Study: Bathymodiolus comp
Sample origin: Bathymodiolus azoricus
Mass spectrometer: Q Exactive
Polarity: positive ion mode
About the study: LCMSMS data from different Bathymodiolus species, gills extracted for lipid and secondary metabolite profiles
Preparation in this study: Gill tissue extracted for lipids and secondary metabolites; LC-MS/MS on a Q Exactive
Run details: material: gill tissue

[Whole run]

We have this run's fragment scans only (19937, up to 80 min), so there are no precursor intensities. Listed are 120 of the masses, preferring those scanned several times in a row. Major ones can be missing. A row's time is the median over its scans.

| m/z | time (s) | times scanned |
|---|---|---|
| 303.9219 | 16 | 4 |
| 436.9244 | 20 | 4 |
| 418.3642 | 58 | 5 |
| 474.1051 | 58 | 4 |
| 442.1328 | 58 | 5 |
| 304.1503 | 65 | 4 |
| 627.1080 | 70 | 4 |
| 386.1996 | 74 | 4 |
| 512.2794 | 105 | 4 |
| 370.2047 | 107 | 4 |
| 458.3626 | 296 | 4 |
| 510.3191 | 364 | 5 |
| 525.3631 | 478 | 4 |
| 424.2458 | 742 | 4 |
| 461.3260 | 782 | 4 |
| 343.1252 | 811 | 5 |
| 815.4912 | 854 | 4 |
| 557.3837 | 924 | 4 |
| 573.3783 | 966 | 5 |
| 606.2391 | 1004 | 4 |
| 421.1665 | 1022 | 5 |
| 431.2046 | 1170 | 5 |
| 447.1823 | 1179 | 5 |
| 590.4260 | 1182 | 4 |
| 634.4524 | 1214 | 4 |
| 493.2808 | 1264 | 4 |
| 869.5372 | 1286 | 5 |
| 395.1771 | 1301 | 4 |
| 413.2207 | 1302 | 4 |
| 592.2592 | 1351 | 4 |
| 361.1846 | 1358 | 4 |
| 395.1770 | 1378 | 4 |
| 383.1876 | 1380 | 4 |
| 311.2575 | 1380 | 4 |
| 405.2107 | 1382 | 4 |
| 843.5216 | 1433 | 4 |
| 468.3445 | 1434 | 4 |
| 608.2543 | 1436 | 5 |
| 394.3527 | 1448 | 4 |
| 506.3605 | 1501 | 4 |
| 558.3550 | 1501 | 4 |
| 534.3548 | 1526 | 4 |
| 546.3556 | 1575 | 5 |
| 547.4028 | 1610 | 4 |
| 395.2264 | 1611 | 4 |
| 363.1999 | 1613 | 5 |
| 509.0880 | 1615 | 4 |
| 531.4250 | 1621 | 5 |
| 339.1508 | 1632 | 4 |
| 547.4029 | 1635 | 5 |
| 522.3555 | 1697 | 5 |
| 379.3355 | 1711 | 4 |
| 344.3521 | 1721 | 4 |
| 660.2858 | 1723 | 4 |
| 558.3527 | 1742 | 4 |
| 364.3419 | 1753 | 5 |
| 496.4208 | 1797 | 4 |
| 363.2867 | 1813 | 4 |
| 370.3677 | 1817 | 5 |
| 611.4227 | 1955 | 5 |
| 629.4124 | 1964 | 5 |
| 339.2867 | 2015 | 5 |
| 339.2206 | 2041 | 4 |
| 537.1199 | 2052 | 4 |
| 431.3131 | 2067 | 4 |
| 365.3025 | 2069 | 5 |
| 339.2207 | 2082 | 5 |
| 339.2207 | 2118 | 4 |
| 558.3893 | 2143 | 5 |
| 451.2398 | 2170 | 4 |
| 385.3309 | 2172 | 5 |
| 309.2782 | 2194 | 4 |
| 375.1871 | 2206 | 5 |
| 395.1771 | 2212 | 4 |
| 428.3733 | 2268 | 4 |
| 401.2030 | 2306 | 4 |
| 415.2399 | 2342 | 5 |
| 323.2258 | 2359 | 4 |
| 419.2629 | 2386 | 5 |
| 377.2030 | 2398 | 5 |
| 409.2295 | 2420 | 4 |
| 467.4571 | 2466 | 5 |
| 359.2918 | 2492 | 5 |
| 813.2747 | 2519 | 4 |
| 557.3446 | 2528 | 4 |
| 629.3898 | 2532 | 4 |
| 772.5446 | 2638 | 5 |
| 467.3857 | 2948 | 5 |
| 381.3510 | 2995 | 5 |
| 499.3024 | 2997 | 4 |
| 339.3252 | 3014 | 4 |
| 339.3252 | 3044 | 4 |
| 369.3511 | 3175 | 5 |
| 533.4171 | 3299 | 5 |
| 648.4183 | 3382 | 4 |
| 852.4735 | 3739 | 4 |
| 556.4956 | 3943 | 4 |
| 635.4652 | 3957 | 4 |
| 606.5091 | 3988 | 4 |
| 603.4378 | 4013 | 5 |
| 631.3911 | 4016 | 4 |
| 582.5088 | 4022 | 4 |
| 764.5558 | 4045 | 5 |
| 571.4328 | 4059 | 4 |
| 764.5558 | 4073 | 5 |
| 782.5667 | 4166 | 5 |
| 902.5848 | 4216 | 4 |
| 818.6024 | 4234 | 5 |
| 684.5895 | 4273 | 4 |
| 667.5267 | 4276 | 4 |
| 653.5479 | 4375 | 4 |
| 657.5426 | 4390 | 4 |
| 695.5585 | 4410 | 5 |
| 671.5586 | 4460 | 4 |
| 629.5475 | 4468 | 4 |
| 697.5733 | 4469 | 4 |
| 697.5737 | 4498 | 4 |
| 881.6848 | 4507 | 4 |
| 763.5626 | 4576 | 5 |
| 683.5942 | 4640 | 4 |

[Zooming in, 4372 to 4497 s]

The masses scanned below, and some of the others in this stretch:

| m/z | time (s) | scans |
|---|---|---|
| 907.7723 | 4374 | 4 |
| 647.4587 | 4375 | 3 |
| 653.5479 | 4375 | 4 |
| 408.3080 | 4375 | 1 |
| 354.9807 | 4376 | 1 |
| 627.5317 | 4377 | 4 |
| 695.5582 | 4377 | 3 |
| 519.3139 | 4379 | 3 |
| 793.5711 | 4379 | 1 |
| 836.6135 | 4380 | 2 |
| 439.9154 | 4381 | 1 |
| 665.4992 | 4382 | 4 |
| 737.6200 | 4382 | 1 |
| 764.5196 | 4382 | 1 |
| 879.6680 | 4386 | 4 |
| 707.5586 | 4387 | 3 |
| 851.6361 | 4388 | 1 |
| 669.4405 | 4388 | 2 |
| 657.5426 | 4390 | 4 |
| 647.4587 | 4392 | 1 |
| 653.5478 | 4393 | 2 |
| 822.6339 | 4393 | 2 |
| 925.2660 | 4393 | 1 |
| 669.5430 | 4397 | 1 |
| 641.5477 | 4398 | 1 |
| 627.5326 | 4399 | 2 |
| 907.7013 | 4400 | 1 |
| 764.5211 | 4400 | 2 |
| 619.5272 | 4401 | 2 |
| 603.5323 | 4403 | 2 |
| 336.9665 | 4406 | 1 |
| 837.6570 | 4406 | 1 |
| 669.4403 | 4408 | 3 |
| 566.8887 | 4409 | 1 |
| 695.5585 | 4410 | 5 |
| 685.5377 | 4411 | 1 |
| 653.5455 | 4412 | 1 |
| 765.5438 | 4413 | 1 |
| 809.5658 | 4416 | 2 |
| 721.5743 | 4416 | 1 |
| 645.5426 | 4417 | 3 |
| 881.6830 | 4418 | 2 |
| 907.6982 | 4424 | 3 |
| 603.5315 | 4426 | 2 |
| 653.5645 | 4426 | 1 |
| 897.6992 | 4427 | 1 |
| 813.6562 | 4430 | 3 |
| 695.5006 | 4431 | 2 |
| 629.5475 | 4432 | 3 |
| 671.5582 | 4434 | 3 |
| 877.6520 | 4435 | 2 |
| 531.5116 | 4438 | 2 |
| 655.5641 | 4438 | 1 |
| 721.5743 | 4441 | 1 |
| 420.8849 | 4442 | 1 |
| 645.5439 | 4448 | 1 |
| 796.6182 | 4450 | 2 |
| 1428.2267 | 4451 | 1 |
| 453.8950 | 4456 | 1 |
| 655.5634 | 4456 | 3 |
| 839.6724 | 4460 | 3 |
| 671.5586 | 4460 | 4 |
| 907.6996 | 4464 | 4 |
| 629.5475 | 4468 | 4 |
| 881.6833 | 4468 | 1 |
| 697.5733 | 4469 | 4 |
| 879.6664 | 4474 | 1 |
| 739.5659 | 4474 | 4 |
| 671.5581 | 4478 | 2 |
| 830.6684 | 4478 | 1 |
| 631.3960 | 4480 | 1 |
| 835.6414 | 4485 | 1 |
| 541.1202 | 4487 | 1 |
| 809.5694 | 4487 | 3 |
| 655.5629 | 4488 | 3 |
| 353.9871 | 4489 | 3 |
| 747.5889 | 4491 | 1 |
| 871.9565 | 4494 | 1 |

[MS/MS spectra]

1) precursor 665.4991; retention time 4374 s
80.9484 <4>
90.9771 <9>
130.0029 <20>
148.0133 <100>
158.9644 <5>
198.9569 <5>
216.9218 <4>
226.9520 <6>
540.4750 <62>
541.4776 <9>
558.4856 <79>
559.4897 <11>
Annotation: C36H71N2NaO5P+; most likely C36H71N2O5P as [M+Na]+. No structure assigned. This ion alone may not settle the call. Estimated probability 0.71.
Peak assignments: 540.4750 C34H63NNaO2+; 148.0133 C2H8NNaO3P+

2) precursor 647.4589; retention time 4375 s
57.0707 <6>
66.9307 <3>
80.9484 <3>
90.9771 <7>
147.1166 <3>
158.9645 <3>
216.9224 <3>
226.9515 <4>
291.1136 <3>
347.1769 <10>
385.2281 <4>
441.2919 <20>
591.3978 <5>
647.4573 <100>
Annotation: C42H64O3P+; most likely C42H63O3P as [M+H]+. No structure assigned. Estimated probability 0.89. Class: Benzene and substituted derivatives. A better scan would help confirm this.
Ranked candidates for C42H63O3P [M+H]+: Irgafos 168, CC(C)(C)c1ccc(OP(Oc2ccc(C(C)(C)C)cc2C(C)(C)C)Oc2ccc(C(C)(C)C)cc2C(C)(C)C)c(C(C)(C)C)c1: 24%; tris(3,5-ditert-butylphenyl) phosphite, CC(C)(C)c1cc(OP(Oc2cc(C(C)(C)C)cc(C(C)(C)C)c2)Oc2cc(C(C)(C)C)cc(C(C)(C)C)c2)cc(C(C)(C)C)c1: 9%; tris(2,5-ditert-butylphenyl) phosphite, CC(C)(C)c1ccc(C(C)(C)C)c(OP(Oc2cc(C(C)(C)C)ccc2C(C)(C)C)Oc2cc(C(C)(C)C)ccc2C(C)(C)C)c1: 3%; CC(C)(C)c1cc(P(c2cc(C(C)(C)C)cc(C(C)(C)C)c2O)c2cc(C(C)(C)C)cc(C(C)(C)C)c2O)c(O)c(C(C)(C)C)c1: 3%; not listed: 61%
Peak assignments: 647.4573 precursor; 591.3978 C38H56O3P+ (C4H8 lost); 347.1769 C20H28O3P+; 147.1166 C11H15+; 57.0707 C4H9+

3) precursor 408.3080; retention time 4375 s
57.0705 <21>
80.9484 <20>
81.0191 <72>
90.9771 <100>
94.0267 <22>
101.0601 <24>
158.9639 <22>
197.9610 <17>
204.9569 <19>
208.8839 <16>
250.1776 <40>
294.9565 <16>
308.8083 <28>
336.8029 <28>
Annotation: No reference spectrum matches. No formula scored well. Small ions: 101.0601 C5H9O2+, 57.0705 C4H9+.

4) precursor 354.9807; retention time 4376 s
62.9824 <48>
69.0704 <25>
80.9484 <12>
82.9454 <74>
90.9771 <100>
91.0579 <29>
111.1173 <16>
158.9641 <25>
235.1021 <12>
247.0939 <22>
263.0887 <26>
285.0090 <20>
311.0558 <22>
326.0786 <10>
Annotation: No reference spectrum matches. No formula scored well. Small ions: 111.1173 C8H15+, 69.0704 C5H9+.

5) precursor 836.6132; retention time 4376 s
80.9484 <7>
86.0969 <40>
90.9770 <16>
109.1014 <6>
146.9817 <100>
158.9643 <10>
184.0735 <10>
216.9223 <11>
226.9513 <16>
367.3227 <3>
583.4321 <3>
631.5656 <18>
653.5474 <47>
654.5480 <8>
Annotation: C46H88NNaO8P+; most likely C46H88NO8P as [M+Na]+. No structure assigned. Estimated probability 0.87. Class: Glycerophospholipids.
Peak assignments: 146.9817 C2H5NaO4P+; 109.1014 C8H13+; 86.0969 C5H12N+

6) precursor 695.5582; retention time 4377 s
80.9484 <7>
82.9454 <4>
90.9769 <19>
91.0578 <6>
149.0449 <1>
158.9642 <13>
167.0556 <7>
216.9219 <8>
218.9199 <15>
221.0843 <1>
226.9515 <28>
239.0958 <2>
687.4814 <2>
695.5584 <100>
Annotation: Likely inorganic or metal-containing ion. Estimated probability 0.80.

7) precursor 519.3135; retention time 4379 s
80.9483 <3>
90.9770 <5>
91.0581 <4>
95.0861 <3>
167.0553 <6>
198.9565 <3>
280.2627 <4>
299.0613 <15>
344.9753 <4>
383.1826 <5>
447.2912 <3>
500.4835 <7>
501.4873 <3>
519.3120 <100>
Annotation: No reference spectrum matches. No formula scored well. Small ions: 95.0861 C7H11+.

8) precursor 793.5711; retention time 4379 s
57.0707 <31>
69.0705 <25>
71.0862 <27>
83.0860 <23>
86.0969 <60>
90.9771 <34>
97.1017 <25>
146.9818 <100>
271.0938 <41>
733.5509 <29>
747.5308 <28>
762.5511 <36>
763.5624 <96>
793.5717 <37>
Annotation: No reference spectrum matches. No formula scored well. Precursor loses CH2O to 763.5624, C2H6O to 747.5308, C2H4O2 to 733.5509. Small ions: 97.1017 C7H13+, 86.0969 C5H12N+, 83.0860 C6H11+, 71.0862 C5H11+, 69.0705 C5H9+.

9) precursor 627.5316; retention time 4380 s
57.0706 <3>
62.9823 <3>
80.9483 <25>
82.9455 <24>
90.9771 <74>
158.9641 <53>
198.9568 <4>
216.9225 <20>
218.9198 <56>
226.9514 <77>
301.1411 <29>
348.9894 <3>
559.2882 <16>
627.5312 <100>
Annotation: Likely inorganic or metal-containing ion. Estimated probability 0.80.

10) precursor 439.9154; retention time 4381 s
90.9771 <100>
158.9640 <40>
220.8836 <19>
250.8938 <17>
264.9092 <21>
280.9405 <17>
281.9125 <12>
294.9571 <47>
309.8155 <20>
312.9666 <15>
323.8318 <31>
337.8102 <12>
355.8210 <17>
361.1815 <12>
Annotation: Likely inorganic or metal-containing ion. Estimated probability 0.80.

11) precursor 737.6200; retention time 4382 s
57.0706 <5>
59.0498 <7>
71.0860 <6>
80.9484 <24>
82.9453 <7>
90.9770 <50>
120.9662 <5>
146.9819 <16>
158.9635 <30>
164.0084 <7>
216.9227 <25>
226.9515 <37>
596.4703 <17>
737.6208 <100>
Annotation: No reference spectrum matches. No formula scored well. Small ions: 71.0860 C5H11+, 59.0498 C3H7O+, 57.0706 C4H9+.

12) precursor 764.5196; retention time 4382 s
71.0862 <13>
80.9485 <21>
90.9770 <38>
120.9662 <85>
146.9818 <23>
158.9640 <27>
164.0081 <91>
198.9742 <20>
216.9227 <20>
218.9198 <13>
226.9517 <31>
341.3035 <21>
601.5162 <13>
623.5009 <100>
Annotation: C41H76NNaO8P+; most likely C41H76NO8P as [M+Na]+. No structure assigned.

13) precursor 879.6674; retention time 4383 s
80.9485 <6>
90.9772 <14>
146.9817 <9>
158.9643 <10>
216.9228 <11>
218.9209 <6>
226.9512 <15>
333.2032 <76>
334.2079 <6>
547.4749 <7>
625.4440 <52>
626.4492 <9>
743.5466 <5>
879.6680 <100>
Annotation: Ion formula probably C53H92NaO8+.

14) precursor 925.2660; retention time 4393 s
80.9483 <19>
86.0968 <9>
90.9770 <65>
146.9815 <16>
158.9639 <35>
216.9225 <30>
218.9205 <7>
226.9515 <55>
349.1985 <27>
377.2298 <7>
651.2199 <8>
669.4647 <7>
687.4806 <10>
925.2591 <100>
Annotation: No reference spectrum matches. No formula scored well. Small ions: 86.0968 C5H12N+.

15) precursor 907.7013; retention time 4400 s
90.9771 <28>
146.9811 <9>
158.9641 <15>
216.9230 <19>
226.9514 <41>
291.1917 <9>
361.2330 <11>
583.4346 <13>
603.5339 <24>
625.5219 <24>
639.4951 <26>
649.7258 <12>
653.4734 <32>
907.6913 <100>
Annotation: Ion formula probably C55H96NaO8+.

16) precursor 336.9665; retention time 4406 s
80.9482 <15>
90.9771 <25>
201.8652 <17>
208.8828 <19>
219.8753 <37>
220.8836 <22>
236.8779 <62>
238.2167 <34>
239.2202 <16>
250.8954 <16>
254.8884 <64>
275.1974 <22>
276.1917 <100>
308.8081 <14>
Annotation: Likely inorganic or metal-containing ion. Estimated probability 0.80.

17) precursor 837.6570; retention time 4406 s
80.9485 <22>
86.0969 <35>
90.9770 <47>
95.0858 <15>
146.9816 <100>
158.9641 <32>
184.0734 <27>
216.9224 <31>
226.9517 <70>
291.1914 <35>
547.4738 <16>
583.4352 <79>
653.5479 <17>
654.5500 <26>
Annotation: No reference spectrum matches. No formula scored well. Small ions: 95.0858 C7H11+, 86.0969 C5H12N+.

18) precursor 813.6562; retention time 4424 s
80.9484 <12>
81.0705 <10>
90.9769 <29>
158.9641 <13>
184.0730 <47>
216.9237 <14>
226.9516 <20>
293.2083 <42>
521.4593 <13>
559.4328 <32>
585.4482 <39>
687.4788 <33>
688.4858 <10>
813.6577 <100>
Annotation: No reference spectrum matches. No formula scored well. Small ions: 81.0705 C6H9+.

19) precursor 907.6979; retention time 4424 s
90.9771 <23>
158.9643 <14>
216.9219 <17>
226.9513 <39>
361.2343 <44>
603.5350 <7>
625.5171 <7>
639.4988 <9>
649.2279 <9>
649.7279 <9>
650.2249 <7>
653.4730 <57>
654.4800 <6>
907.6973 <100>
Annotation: Ion formula probably C55H96NaO8+.

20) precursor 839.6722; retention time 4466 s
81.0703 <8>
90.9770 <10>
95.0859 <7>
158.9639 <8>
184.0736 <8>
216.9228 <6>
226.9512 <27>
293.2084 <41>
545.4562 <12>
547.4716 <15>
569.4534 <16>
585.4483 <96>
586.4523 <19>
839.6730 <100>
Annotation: Ion formula probably C51H92NaO7+.

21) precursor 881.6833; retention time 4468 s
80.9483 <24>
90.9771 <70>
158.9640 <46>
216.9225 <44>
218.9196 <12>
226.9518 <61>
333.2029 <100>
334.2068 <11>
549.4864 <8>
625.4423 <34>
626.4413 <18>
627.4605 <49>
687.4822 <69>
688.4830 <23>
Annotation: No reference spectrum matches. No formula scored well.

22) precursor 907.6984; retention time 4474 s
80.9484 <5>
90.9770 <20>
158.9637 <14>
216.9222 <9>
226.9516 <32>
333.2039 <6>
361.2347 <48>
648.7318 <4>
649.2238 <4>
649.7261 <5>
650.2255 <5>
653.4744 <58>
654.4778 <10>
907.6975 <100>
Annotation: Ion formula probably C55H96NaO8+.

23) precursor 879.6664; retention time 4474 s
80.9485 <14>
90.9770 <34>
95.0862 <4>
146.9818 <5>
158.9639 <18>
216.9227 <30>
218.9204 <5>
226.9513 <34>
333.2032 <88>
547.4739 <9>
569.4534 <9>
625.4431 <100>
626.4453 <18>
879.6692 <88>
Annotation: Ion formula probably C53H92NaO8+.

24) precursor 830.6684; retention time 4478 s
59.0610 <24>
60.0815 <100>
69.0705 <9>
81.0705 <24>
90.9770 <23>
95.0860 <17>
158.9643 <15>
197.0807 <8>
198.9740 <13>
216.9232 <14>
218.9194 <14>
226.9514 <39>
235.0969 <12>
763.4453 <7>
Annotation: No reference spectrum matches. No formula scored well. Small ions: 95.0860 C7H11+, 81.0705 C6H9+, 69.0705 C5H9+, 60.0815 C3H10N+, 59.0610 C2H7N2+.

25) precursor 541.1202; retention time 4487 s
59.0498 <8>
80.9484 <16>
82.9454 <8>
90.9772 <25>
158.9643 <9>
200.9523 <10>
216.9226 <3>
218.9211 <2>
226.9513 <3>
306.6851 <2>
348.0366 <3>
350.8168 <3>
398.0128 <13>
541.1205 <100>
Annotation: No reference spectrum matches. No formula scored well. Small ions: 59.0498 C3H7O+.

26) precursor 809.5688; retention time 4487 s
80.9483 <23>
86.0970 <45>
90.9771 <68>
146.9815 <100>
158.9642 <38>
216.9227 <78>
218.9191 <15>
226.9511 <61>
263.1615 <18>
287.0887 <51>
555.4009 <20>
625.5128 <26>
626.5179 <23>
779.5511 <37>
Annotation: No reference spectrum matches. No formula scored well. Small ions: 86.0970 C5H12N+.

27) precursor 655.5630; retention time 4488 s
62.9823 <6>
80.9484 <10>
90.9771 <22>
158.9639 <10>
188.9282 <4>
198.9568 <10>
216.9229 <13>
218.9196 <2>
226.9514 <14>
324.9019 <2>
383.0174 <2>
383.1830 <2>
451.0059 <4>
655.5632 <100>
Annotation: Likely inorganic or metal-containing ion. Estimated probability 0.80.

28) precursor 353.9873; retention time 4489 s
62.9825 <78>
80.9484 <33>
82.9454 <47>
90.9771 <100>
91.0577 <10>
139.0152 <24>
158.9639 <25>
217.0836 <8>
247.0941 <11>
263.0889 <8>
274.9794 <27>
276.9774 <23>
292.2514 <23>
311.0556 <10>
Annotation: Likely inorganic or metal-containing ion. Estimated probability 0.80.

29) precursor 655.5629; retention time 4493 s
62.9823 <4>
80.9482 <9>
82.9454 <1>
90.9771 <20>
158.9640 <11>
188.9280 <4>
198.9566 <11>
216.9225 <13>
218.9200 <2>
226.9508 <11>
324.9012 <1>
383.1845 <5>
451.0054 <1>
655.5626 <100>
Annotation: Likely inorganic or metal-containing ion. Estimated probability 0.80.

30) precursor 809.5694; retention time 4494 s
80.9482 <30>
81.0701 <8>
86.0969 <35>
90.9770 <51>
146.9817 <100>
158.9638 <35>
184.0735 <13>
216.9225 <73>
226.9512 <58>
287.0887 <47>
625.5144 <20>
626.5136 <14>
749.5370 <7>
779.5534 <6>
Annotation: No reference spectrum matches. No formula scored well. Small ions: 86.0969 C5H12N+, 81.0701 C6H9+.

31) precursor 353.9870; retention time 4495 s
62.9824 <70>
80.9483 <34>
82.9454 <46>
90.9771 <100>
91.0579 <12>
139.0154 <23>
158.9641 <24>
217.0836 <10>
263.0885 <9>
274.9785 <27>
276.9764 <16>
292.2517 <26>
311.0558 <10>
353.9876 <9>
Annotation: Likely inorganic or metal-containing ion. Estimated probability 0.80.

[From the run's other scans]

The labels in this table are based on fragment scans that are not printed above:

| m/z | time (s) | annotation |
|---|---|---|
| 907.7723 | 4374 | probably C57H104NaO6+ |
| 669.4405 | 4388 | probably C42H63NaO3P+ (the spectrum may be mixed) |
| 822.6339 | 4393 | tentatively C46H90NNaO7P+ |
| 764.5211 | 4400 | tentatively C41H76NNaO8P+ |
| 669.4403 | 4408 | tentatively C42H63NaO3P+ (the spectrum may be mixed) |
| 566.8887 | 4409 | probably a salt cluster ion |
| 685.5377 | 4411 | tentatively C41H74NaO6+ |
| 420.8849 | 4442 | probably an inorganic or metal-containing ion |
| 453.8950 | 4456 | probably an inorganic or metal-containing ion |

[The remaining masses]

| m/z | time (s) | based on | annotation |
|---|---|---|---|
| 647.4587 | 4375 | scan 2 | probably C42H63O3P [M+H]+ |
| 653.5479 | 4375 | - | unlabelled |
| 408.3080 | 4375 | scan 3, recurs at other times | unlabelled (perhaps background, or a peak's tail) |
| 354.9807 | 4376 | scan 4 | unlabelled |
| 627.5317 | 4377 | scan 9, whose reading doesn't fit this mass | unlabelled |
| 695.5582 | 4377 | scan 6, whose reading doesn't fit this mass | unlabelled |
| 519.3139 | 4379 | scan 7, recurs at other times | unlabelled (perhaps background, or a peak's tail) |
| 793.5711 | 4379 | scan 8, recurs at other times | unlabelled (perhaps background, or a peak's tail) |
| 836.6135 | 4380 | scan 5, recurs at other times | probably C46H88NO8P [M+Na]+ (perhaps background, or a peak's tail) |
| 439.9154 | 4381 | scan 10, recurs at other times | probably an inorganic or metal-containing ion (perhaps background, or a peak's tail) |
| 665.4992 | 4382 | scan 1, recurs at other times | probably C36H71N2O5P [M+Na]+ (perhaps background, or a peak's tail) |
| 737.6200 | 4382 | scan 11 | unlabelled |
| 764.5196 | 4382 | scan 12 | probably C41H76NO8P [M+Na]+ |
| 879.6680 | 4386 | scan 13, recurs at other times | tentatively C53H92NaO8+ (perhaps background, or a peak's tail) |
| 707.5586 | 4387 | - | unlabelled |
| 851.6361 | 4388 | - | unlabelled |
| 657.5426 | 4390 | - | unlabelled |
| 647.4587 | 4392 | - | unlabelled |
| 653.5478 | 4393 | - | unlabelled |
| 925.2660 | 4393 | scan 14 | unlabelled |
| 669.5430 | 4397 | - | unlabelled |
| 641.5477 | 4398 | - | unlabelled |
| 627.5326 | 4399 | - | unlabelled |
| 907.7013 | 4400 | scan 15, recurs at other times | tentatively C55H96NaO8+ (perhaps background, or a peak's tail) |
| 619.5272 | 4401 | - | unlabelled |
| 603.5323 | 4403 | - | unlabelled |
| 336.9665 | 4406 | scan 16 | probably an inorganic or metal-containing ion |
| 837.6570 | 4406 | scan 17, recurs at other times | unlabelled (perhaps background, or a peak's tail) |
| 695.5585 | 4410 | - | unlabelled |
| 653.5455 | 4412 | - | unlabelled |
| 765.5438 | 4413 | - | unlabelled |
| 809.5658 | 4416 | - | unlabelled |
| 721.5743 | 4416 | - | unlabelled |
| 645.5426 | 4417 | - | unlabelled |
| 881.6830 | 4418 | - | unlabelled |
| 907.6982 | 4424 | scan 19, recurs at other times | tentatively C55H96NaO8+ (perhaps background, or a peak's tail) |
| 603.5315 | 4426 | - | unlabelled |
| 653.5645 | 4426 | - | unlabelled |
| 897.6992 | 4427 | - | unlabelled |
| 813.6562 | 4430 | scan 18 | unlabelled |
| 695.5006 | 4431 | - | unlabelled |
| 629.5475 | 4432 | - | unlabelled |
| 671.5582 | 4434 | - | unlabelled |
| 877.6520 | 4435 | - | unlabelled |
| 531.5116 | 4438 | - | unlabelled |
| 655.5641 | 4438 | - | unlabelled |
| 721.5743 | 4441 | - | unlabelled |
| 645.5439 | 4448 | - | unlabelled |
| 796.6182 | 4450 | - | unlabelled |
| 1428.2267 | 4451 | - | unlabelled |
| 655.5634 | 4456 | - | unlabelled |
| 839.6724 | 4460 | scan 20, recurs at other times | tentatively C51H92NaO7+ (perhaps background, or a peak's tail) |
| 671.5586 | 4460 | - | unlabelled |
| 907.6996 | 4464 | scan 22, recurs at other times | tentatively C55H96NaO8+ (perhaps background, or a peak's tail) |
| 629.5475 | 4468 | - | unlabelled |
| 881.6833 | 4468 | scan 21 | unlabelled |
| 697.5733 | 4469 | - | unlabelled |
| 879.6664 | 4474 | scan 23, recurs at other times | tentatively C53H92NaO8+ (perhaps background, or a peak's tail) |
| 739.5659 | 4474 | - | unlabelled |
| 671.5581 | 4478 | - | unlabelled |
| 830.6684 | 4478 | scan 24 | unlabelled |
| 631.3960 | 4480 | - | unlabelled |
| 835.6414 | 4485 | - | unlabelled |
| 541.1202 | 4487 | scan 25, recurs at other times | unlabelled (perhaps background, or a peak's tail) |
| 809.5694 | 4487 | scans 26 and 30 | unlabelled |
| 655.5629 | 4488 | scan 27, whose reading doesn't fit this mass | unlabelled |
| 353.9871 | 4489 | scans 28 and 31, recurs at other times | probably an inorganic or metal-containing ion (perhaps background, or a peak's tail) |
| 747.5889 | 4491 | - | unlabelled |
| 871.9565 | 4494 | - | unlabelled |